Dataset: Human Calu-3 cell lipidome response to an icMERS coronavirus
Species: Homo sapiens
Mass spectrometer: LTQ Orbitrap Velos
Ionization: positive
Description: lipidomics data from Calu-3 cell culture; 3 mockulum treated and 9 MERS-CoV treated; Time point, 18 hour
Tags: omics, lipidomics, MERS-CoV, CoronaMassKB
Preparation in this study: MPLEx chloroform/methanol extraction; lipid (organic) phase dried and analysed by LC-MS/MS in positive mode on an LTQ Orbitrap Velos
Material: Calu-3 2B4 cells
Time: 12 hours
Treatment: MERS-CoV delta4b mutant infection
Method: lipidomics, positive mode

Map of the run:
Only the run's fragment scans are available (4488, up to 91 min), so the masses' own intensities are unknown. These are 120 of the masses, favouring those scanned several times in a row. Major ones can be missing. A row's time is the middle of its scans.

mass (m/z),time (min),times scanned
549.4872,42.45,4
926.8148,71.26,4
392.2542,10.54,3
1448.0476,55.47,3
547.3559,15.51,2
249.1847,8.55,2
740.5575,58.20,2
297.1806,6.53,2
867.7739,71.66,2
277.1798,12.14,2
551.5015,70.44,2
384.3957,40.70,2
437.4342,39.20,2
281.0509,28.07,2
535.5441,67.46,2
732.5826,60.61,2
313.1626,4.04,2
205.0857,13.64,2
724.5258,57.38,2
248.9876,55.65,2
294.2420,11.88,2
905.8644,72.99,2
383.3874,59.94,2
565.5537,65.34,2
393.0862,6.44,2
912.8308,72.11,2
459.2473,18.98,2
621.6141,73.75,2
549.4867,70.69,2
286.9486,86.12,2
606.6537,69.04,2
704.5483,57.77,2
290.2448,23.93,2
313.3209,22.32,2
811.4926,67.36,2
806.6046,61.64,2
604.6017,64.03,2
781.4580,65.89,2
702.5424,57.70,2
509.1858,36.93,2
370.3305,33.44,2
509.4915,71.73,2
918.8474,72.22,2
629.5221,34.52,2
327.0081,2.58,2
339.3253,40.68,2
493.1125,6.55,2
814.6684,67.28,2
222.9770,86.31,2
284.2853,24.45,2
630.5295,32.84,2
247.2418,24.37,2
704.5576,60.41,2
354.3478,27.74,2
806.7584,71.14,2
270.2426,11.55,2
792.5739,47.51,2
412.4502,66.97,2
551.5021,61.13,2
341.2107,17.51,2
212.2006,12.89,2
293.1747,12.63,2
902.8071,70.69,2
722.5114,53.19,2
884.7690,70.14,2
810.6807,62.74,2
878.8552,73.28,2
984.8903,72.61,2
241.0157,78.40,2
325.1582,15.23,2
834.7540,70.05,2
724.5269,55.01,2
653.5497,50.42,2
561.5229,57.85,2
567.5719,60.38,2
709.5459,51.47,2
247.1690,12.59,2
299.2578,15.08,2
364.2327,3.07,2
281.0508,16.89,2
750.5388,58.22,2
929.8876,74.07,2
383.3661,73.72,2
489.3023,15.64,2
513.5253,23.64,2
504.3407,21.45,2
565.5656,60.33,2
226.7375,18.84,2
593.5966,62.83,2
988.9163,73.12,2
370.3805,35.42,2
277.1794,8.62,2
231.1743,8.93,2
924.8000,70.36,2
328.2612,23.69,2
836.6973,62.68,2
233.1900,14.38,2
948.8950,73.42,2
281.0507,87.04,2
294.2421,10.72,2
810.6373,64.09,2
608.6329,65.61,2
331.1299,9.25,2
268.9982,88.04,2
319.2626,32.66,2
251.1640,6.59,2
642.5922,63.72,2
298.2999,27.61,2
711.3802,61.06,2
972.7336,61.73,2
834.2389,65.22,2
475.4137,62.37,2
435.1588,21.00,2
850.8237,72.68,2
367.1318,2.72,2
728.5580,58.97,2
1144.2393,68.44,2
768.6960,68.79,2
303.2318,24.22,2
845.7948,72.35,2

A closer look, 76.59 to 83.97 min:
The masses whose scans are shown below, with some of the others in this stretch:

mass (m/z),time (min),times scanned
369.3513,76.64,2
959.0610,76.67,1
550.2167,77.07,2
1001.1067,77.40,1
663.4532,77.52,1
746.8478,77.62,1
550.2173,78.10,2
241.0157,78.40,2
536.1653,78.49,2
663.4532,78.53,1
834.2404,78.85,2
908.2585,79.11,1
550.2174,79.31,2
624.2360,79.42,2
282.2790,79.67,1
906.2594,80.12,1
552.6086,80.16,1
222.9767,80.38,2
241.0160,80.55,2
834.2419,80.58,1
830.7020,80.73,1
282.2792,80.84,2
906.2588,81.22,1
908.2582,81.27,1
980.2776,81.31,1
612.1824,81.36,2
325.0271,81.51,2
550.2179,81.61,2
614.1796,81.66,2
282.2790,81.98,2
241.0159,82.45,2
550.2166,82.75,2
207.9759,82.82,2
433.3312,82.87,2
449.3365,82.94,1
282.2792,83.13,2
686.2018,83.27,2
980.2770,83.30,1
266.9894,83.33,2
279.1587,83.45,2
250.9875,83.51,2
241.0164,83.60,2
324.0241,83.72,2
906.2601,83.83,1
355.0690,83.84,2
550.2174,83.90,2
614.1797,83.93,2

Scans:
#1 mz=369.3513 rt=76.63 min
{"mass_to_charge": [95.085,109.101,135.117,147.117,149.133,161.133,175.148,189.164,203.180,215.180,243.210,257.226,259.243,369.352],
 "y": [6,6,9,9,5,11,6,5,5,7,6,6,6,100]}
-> Composition C27H45+; not identified further. Estimated probability 1.00.

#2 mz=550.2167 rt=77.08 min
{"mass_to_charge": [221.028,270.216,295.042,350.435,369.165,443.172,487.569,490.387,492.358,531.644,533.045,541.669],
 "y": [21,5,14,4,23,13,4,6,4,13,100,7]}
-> Reads as siloxane background ion. This scan alone may not settle the call. Estimated probability 0.93.

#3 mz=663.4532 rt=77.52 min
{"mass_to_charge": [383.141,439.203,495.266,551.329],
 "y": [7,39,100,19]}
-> [M+H]+, C42H63O4P, CC(C)(C)c1ccc(OP(=O)(Oc2ccc(C(C)(C)C)cc2C(C)(C)C)Oc2ccc(C(C)(C)C)cc2C(C)(C)C)c(C(C)(C)C)c1, Tris(2,4-di-tert-butylphenyl)phosphate [level 2]

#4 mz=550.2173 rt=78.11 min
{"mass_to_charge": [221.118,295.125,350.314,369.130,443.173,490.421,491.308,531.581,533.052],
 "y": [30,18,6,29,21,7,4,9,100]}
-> Reads as siloxane background ion. This scan alone may not settle the call. Estimated probability 0.93.

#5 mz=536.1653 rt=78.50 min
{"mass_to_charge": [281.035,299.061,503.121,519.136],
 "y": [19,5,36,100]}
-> Reads as siloxane background ion. This scan alone may not settle the call. Estimated probability 0.93.

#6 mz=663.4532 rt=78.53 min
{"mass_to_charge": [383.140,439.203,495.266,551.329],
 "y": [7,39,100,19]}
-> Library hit: Tris(2,4-di-tert-butylphenyl)phosphate; C42H63O4P; [M+H]+; CC(C)(C)c1ccc(OP(=O)(Oc2ccc(C(C)(C)C)cc2C(C)(C)C)Oc2ccc(C(C)(C)C)cc2C(C)(C)C)c(C(C)(C)C)c1.

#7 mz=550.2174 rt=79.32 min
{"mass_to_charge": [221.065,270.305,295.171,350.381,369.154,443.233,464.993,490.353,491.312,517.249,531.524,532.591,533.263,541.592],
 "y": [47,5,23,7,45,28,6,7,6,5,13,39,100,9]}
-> Reads as siloxane background ion. This scan alone may not settle the call. Estimated probability 0.93.

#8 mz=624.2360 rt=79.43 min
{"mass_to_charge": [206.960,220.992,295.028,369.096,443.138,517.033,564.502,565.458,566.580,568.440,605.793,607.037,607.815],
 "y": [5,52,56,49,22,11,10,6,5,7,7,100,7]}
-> Reads as siloxane background ion. This scan alone may not settle the call. Estimated probability 0.93.

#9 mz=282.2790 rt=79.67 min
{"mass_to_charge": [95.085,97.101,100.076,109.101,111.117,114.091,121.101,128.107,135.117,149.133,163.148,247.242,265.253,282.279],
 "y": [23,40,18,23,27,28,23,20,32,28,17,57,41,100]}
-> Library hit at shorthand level: FA 18:1 amide | C18H35NO | [M+H]+.

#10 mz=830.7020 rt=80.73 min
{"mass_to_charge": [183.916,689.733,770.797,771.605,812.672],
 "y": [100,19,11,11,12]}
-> Composition C48H97NO7P+; not identified further. This scan alone may not settle the call.

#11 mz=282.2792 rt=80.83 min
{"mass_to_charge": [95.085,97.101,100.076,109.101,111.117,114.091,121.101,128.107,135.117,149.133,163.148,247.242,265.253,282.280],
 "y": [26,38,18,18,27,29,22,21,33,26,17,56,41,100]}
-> Fragment formulas: 265.253 C18H33O+, 247.242 C18H31+, 135.117 C10H15+, 97.101 C7H13+. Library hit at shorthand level: FA 18:1 amide | C18H35NO | [M+H]+.

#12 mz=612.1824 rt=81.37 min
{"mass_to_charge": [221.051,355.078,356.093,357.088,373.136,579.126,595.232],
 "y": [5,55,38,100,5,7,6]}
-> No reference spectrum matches. Candidate ion formulas, none certain: C29H30N3O12+ 0.10.

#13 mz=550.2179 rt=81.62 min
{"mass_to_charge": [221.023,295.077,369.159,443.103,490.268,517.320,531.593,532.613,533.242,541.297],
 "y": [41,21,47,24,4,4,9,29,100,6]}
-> Reads as siloxane background ion. This scan alone may not settle the call. Estimated probability 0.93.

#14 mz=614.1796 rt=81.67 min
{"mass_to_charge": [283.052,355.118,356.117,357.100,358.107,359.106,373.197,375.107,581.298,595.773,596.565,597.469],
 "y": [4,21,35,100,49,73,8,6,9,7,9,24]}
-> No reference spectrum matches. Candidate ion formulas, none certain: C29H32N3O10S+ 0.09.

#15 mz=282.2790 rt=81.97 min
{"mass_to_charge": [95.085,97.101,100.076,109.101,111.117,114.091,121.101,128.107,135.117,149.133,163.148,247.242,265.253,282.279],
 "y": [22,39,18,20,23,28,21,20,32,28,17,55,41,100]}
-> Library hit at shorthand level: FA 18:1 amide | C18H35NO | [M+H]+. The chain is known only by its carbons and double bonds.

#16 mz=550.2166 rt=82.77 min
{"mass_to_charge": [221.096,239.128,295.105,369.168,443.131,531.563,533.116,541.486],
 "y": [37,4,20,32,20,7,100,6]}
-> Reads as siloxane background ion. This scan alone may not settle the call. Estimated probability 0.93.

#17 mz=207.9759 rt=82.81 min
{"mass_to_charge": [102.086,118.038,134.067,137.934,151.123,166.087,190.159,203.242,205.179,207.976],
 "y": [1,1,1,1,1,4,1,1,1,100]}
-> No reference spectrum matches. No formula scored well.

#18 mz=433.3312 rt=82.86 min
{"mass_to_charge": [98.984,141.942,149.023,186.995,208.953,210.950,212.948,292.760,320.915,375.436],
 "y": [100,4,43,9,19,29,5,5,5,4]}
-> Best ion formula, uncertain: C27H45O4+. This scan alone may not settle the call. Much of the strong signal is not assigned to this ion.

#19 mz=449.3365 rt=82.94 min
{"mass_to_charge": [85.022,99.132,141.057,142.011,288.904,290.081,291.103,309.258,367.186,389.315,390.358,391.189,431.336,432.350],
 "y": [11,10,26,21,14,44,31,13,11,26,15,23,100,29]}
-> Peaks explained: 389.315 C24H41N2O2+, 309.258 C23H33+. Best ion formula, uncertain: C26H45N2O4+. Much of the strong signal is not assigned to this ion.

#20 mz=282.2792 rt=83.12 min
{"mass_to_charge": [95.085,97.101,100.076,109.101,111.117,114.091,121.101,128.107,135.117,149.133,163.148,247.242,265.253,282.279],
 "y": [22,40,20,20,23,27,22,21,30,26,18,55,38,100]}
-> C18H35NO, seen as [M+H]+: FA 18:1 amide.

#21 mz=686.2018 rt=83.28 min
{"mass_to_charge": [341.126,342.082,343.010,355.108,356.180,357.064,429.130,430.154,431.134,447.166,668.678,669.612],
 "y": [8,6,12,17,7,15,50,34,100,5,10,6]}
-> Reads as siloxane background ion. This scan alone may not settle the call. Estimated probability 0.93.

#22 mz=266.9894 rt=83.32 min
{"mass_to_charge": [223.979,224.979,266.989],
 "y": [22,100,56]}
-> Reads as inorganic or metal-containing ion. Estimated probability 0.80.

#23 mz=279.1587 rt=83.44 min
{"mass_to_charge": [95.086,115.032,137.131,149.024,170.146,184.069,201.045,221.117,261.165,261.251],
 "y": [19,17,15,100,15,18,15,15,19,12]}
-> Ion C16H23O4+, likely [M+H]+ of C16H22O4; structure open. Estimated probability 0.95.
Candidates for C16H22O4 [M+H]+, with the chance of each: 30% Dibutyl phthalate, CCCCOC(=O)c1ccccc1C(=O)OCCCC; 4% Octyl hydrogen phthalate, CCCCCCCCOC(=O)c1ccccc1C(=O)O; 3% Diisobutyl phthalate, CC(C)COC(=O)c1ccccc1C(=O)OCC(C)C; 63% something else

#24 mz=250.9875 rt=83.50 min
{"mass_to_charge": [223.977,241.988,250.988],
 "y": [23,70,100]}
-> Reads as inorganic or metal-containing ion. Estimated probability 0.80.

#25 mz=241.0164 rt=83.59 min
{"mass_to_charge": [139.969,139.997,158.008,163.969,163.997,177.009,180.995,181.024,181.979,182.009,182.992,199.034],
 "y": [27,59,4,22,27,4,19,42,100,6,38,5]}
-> Likely calcium adduct ion: CaC4H13N2O5S+. Estimated probability 0.69.

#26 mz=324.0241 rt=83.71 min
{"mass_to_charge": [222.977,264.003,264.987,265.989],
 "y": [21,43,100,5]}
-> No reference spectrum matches. Candidate ion formulas, none certain: C8H16KNO8P+ 0.65. The first would be C8H16NO8P as [M+K]+. Assuming C8H16KNO8P+: fragment formulas: 264.987 C6H11KO7P+, 264.003 C6H12KNO6P+, 222.977 C4H9KO6P+. Neutral losses: C2H4O2 to 264.003.

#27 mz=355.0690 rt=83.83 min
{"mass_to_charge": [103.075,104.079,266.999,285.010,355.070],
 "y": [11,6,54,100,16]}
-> Reads as siloxane background ion. Estimated probability 0.95.

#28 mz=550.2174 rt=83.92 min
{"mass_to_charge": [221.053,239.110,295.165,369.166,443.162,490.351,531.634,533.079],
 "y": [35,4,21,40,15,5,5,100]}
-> Reads as siloxane background ion. This scan alone may not settle the call. Estimated probability 0.93.

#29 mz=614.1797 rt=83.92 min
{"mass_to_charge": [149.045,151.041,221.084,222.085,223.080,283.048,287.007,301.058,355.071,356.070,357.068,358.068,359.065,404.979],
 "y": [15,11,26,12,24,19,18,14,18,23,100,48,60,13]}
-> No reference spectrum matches. Candidate ion formulas, none certain: C29H32N3O10S+ 0.10. Low-mass fragments fit 149.045 C5H9O5+.

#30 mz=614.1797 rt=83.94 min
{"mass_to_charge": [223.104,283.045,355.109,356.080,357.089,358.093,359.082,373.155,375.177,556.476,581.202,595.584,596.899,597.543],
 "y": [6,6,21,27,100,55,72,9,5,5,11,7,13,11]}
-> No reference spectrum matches. Candidate ion formulas, none certain: C29H32N3O10S+ 0.12.

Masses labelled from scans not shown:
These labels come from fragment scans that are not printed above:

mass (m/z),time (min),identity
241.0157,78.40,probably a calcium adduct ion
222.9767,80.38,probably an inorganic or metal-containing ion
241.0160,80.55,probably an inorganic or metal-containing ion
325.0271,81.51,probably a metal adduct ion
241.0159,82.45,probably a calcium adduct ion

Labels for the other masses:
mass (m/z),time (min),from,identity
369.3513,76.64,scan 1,C27H45+
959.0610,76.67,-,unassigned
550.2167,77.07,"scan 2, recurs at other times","probably a siloxane background ion (perhaps background, or a peak's tail)"
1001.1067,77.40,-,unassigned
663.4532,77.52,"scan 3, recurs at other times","putatively Tris(2,4-di-tert-butylphenyl)phosphate, C42H63O4P [M+H]+, usually a lab contaminant (perhaps background, or a peak's tail)"
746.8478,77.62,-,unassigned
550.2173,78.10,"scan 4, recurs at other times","probably a siloxane background ion (perhaps background, or a peak's tail)"
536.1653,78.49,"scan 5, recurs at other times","probably a siloxane background ion (perhaps background, or a peak's tail)"
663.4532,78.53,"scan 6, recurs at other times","putatively Tris(2,4-di-tert-butylphenyl)phosphate, C42H63O4P [M+H]+, usually a lab contaminant (perhaps background, or a peak's tail)"
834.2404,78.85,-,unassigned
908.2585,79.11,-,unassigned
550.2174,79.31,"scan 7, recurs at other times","probably a siloxane background ion (perhaps background, or a peak's tail)"
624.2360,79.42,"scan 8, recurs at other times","probably a siloxane background ion (perhaps background, or a peak's tail)"
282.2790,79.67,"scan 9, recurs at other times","putatively FA 18:1 amide, C18H35NO [M+H]+, usually a lab contaminant (perhaps background, or a peak's tail)"
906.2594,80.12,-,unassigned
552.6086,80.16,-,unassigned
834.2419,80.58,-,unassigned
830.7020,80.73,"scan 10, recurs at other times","probably C48H97NO7P+ (perhaps background, or a peak's tail)"
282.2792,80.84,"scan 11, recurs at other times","putatively FA 18:1 amide, C18H35NO [M+H]+, usually a lab contaminant (perhaps background, or a peak's tail)"
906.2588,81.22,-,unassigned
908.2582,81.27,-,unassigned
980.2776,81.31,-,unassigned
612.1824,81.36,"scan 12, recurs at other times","unassigned (perhaps background, or a peak's tail)"
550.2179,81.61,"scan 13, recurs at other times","probably a siloxane background ion (perhaps background, or a peak's tail)"
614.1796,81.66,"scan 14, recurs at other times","unassigned (perhaps background, or a peak's tail)"
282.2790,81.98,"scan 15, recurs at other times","putatively FA 18:1 amide, C18H35NO [M+H]+, usually a lab contaminant (perhaps background, or a peak's tail)"
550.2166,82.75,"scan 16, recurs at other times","probably a siloxane background ion (perhaps background, or a peak's tail)"
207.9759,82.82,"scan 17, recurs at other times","unassigned (perhaps background, or a peak's tail)"
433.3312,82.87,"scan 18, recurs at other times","tentatively C27H45O4+ (the spectrum may be mixed) (perhaps background, or a peak's tail)"
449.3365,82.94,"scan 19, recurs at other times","tentatively C26H45N2O4+ (the spectrum may be mixed) (perhaps background, or a peak's tail)"
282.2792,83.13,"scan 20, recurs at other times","putatively FA 18:1 amide, C18H35NO [M+H]+, usually a lab contaminant (perhaps background, or a peak's tail)"
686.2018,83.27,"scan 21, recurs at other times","probably a siloxane background ion (perhaps background, or a peak's tail)"
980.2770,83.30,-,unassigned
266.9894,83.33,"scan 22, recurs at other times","probably an inorganic or metal-containing ion (perhaps background, or a peak's tail)"
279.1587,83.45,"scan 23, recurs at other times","probably C16H22O4 [M+H]+ (perhaps background, or a peak's tail)"
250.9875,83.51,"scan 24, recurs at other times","probably an inorganic or metal-containing ion (perhaps background, or a peak's tail)"
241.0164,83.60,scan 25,probably a calcium adduct ion
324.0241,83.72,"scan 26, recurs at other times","unassigned (perhaps background, or a peak's tail)"
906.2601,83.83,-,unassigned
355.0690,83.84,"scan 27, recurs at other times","probably a siloxane background ion (perhaps background, or a peak's tail)"
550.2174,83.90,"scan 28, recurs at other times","probably a siloxane background ion (perhaps background, or a peak's tail)"
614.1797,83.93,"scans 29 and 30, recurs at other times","unassigned (perhaps background, or a peak's tail)"